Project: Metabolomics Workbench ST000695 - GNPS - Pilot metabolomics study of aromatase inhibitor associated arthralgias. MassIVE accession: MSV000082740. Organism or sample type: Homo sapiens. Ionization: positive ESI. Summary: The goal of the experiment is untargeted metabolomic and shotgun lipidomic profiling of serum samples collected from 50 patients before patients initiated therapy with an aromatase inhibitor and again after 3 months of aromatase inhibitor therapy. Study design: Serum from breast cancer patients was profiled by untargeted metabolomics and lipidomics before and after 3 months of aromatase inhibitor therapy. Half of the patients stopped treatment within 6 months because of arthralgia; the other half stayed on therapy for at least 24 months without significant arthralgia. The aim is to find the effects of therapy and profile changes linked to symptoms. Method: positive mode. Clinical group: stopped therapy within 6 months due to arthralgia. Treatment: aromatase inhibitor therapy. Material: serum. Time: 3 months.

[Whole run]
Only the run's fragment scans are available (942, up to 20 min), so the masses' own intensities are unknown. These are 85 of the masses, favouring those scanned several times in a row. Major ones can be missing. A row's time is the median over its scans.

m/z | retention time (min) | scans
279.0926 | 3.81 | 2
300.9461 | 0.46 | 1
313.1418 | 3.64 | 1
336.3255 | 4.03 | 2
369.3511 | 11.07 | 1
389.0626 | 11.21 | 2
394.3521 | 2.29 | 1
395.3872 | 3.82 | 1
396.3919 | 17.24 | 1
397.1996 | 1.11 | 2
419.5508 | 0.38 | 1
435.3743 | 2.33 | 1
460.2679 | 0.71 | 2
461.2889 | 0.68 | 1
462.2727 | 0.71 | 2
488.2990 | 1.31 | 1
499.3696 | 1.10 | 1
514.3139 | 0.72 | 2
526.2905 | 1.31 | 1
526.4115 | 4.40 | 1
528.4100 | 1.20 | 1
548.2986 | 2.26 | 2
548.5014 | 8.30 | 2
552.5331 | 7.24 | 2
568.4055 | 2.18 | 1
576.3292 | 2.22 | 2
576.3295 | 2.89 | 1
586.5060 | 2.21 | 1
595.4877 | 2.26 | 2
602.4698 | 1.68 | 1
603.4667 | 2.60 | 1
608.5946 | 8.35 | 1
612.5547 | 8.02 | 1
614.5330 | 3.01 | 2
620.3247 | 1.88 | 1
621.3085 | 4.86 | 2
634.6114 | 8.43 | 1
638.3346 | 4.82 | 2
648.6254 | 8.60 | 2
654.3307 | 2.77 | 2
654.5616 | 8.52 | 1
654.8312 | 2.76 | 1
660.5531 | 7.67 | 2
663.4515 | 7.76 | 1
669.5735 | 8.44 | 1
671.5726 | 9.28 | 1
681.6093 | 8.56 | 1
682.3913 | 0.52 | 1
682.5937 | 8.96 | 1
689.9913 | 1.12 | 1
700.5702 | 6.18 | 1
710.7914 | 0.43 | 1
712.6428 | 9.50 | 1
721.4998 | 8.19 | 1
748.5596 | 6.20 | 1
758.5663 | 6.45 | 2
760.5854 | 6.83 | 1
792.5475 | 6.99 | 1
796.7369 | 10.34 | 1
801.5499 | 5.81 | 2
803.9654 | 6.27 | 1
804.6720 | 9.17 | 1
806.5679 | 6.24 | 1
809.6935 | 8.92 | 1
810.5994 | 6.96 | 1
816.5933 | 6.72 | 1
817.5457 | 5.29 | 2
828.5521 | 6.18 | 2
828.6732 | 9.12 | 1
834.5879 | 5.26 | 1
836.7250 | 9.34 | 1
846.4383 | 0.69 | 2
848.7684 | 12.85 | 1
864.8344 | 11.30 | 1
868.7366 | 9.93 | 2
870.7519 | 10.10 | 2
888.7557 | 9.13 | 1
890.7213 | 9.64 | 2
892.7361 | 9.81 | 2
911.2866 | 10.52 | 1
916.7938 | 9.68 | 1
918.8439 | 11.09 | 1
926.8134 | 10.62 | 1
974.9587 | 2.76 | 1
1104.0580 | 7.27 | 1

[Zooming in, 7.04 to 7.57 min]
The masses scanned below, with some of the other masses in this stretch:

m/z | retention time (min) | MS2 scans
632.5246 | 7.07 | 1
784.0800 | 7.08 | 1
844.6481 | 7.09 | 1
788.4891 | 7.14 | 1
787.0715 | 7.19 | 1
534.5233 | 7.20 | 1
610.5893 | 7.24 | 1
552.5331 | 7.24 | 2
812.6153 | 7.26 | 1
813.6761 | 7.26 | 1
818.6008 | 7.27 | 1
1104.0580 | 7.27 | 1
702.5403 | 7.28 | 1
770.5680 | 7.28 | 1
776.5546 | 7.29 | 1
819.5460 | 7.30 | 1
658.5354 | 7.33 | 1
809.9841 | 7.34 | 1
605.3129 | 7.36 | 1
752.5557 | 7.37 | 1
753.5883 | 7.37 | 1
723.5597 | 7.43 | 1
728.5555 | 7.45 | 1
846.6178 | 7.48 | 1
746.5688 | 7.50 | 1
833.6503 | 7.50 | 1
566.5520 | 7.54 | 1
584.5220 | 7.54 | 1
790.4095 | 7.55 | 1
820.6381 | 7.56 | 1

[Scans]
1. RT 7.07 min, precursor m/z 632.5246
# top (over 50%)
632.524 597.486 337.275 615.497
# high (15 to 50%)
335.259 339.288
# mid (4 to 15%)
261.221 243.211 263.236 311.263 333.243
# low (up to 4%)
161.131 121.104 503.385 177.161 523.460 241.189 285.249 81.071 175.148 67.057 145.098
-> diacylglycerol; DG 18:2_18:3; C39H66O5; [M+NH4]+.
Peak assignments: 243.211 C18H27+; 261.221 C18H29O+; 263.236 C18H31O+; 333.243 C21H33O3+; 335.259 C21H35O3+; 337.275 C21H37O3+; 339.288 C21H39O3+; 597.486 C39H65O4+ (H2O + NH3 lost); 615.497 C39H67O5+ (NH3 lost); 632.524 C39H70NO5+ (precursor)

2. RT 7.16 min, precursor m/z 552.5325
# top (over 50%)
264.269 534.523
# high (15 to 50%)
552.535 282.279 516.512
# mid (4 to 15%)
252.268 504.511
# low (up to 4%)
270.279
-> Level 3: Cer 18:1;O2/17:0 | C35H69NO3 | [M+H]+.
Peak assignments: 252.268 C17H34N+; 264.269 C18H34N+; 282.279 C18H36NO+; 516.512 C35H66NO+ (2 H2O lost); 534.523 C35H68NO2+ (H2O lost); 552.535 C35H70NO3+ (precursor)

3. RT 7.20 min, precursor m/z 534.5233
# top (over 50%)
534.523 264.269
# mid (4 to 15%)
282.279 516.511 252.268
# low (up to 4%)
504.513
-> Appears at about the same time as scan 2, and the two masses fit one molecule, C35H69NO3, as [M+H]+ there and [M+H-H2O]+ here. That would make the ion C35H68NO2+.
Peak assignments: 252.268 C17H34N+; 264.269 C18H34N+; 282.279 C18H36NO+; 516.511 C35H66NO+ (H2O lost); 534.523 C35H68NO2+ (precursor)

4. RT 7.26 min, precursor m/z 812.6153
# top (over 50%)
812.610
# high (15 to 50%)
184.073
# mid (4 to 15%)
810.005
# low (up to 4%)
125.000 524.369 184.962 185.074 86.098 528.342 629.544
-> Level 3: PC 38:3 | C46H86NO8P | [M+H]+.
Peak assignments: 125.000 C2H6O4P+; 184.073 C5H15NO4P+; 524.369 C26H55NO7P+; 812.610 C46H87NO8P+ (precursor)

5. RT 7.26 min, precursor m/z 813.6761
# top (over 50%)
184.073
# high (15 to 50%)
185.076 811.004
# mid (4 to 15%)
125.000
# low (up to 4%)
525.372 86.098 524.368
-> Likely formula C47H93N2O6P ([M+H]+, ion C47H94N2O6P+). (p = 0.94). Likely class: Sphingolipids.
Peak assignments: 125.000 C2H6O4P+; 184.073 C5H15NO4P+

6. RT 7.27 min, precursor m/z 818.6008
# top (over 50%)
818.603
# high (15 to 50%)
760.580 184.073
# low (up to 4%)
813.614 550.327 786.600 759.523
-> ether phosphatidylcholine; PC O-40:7; C48H84NO7P; [M+H]+.
Peak assignments: 184.073 C5H15NO4P+; 760.580 C46H81O6P+•; 818.603 C48H85NO7P+ (precursor)

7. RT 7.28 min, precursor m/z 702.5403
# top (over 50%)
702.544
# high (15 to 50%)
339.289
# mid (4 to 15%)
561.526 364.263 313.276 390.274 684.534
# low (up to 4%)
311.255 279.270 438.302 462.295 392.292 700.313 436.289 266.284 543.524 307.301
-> Likely formula C39H76NO7P ([M+H]+, ion C39H77NO7P+). (p = 1.00). Likely class: Glycerophospholipids.
Peak assignments: 279.270 C19H35O+; 313.276 C19H37O3+; 339.289 C21H39O3+; 392.292 C20H43NO4P+; 561.526 C37H69O3+ (C2H8NO4P lost); 684.534 C39H75NO6P+ (H2O lost); 702.544 C39H77NO7P+ (precursor)

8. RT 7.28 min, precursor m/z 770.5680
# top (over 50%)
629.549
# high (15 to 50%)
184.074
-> Ion formula C43H81NO8P+; adduct and structure open. (p = 0.93). Likely class: Glycerophospholipids.
Peak assignments: 184.074 C5H15NO4P+; 629.549 C41H73O4+ (C2H8NO4P lost)

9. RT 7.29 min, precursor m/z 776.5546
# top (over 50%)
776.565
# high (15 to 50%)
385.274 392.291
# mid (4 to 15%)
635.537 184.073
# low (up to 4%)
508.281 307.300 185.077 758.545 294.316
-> Ion formula C45H79NO7P+; adduct and structure open. (p = 1.00). Likely class: Glycerophospholipids.
Peak assignments: 184.073 C5H15NO4P+; 307.300 C21H39O+; 392.291 C20H43NO4P+; 508.281 C27H43NO6P+; 776.565 C45H79NO7P+ (precursor)

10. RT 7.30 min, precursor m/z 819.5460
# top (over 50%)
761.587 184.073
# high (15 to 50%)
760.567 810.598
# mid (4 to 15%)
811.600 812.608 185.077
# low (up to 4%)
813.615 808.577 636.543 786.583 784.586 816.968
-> Best ion formula, uncertain: C42H80N2O11P+.

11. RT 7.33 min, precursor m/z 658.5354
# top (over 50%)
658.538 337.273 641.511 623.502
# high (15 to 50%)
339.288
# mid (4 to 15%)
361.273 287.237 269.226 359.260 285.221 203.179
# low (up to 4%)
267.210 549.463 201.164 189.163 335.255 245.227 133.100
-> [M+NH4]+ of DG 38:6, C41H68O5 (rule-based lipid annotation).
Peak assignments: 203.179 C15H23+; 269.226 C20H29+; 285.221 C20H29O+; 287.237 C20H31O+; 337.273 C21H37O3+; 339.288 C21H39O3+; 359.260 C23H35O3+; 361.273 C23H37O3+; 623.502 C41H67O4+ (H2O + NH3 lost); 641.511 C41H69O5+ (NH3 lost); 658.538 C41H72NO5+ (precursor)

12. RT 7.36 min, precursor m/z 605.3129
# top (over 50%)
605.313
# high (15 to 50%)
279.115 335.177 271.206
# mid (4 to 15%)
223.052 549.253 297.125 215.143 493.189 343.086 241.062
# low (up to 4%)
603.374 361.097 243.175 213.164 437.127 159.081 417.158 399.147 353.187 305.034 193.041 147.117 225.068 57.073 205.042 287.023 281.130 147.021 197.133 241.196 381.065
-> Tentative: Bis (2,4-di-tert-butylphenyl) pentaerythritol diphosphite (C33H50O6P2, [M+H]+), CC(C)(C)c1ccc(OP2OCC3(CO2)COP(Oc2ccc(C(C)(C)C)cc2C(C)(C)C)OC3)c(C(C)(C)C)c1, or a close isomer.
Peak assignments: 159.081 C11H11O+; 213.164 C16H21+; 215.143 C15H19O+; 223.052 C11H12O3P+; 243.175 C17H23O+; 271.206 C19H27O+; 279.115 C15H20O3P+; 335.177 C19H28O3P+; 605.313 C33H51O6P2+ (precursor)

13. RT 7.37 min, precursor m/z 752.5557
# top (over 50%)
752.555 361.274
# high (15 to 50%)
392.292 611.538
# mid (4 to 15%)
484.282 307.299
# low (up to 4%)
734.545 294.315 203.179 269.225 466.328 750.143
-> [M+H]+ of PE O-38:5, C43H78NO7P. (p = 0.99).
Peak assignments: 294.315 C20H40N+; 307.299 C21H39O+; 361.274 C23H37O3+; 392.292 C20H43NO4P+; 484.282 C25H43NO6P+; 611.538 C41H71O3+ (C2H8NO4P lost); 734.545 C43H77NO6P+ (H2O lost); 752.555 C43H79NO7P+ (precursor)

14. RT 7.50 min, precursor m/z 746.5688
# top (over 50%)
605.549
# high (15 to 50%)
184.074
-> Ion formula C41H81NO8P+; adduct and structure open. (p = 1.00). Likely class: Glycerophospholipids.
Peak assignments: 184.074 C5H15NO4P+; 605.549 C39H73O4+ (C2H8NO4P lost)

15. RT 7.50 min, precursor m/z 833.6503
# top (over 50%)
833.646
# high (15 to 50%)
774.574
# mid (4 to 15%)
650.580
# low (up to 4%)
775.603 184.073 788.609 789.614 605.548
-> [M+Na]+ of SM 42:3;O2, C47H91N2O6P. (p = 0.95).
Peak assignments: 774.574 C44H82NNaO6P+ (C3H9N lost); 775.603 C45H85NaO6P+ (C2H6N2 lost); 833.646 C47H91N2NaO6P+ (precursor)

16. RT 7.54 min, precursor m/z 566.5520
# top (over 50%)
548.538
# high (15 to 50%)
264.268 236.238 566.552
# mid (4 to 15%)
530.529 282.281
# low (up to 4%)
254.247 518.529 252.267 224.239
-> Likely formula C36H71NO3 ([M+H]+, ion C36H72NO3+). (p = 0.99). Likely class: Sphingolipids.
Peak assignments: 236.238 C16H30N+; 264.268 C18H34N+; 282.281 C18H36NO+; 530.529 C36H68NO+ (2 H2O lost); 548.538 C36H70NO2+ (H2O lost); 566.552 C36H72NO3+ (precursor)

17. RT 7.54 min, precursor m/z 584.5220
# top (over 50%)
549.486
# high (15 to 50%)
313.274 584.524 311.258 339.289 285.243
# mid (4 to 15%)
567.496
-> Fragments are those of a diacylglycerol. Mass fits DG 32:1, C35H66O5, as [M+NH4]+.
Peak assignments: 285.243 C17H33O3+; 311.258 C19H35O3+; 313.274 C19H37O3+; 339.289 C21H39O3+; 549.486 C35H65O4+ (H2O + NH3 lost); 567.496 C35H67O5+ (NH3 lost); 584.524 C35H70NO5+ (precursor)

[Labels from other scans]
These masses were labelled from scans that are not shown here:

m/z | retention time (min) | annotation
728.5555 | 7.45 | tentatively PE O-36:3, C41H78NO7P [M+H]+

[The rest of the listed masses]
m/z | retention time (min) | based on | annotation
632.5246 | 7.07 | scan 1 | DG 18:2_18:3, C39H66O5 [M+NH4]+
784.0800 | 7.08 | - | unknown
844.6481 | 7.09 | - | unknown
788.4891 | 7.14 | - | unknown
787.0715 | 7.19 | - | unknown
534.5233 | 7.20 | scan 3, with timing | probably [M+H-H2O]+ of the molecule that gives 552.5331 (Cer 18:1;O2/17:0)
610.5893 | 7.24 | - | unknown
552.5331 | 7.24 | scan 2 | Cer 18:1;O2/17:0, C35H69NO3 [M+H]+
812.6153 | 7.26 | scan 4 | PC 38:3, C46H86NO8P [M+H]+
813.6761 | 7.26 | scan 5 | probably C47H93N2O6P [M+H]+
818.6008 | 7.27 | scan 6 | PC O-40:7, C48H84NO7P [M+H]+
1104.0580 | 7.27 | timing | probably [2M+H]+ of the molecule that gives 552.5331 (Cer 18:1;O2/17:0)
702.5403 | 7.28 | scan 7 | probably C39H76NO7P [M+H]+
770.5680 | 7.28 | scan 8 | C43H81NO8P+
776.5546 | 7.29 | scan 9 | C45H79NO7P+
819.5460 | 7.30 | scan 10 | tentatively C42H80N2O11P+
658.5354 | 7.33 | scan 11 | DG 38:6, C41H68O5 [M+NH4]+
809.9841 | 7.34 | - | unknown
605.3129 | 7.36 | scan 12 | tentatively Bis (2,4-di-tert-butylphenyl) pentaerythritol diphosphite or an isomer, C33H50O6P2 [M+H]+, usually a lab contaminant
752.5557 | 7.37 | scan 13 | PE O-38:5, C43H78NO7P [M+H]+
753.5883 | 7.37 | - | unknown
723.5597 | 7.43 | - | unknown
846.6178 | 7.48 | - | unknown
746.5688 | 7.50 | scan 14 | C41H81NO8P+
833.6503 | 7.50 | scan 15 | SM 42:3;O2, C47H91N2O6P [M+Na]+
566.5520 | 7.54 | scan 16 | probably C36H71NO3 [M+H]+
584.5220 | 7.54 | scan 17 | DG 32:1, C35H66O5 [M+NH4]+
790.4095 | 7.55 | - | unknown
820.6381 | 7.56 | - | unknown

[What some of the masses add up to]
- At 7.24 min, 3 masses probably come from one molecule, Cer 18:1;O2/17:0 (C35H69NO3): 552.5331 [M+H]+, 534.5233 [M+H-H2O]+ and 1104.0580 [2M+H]+.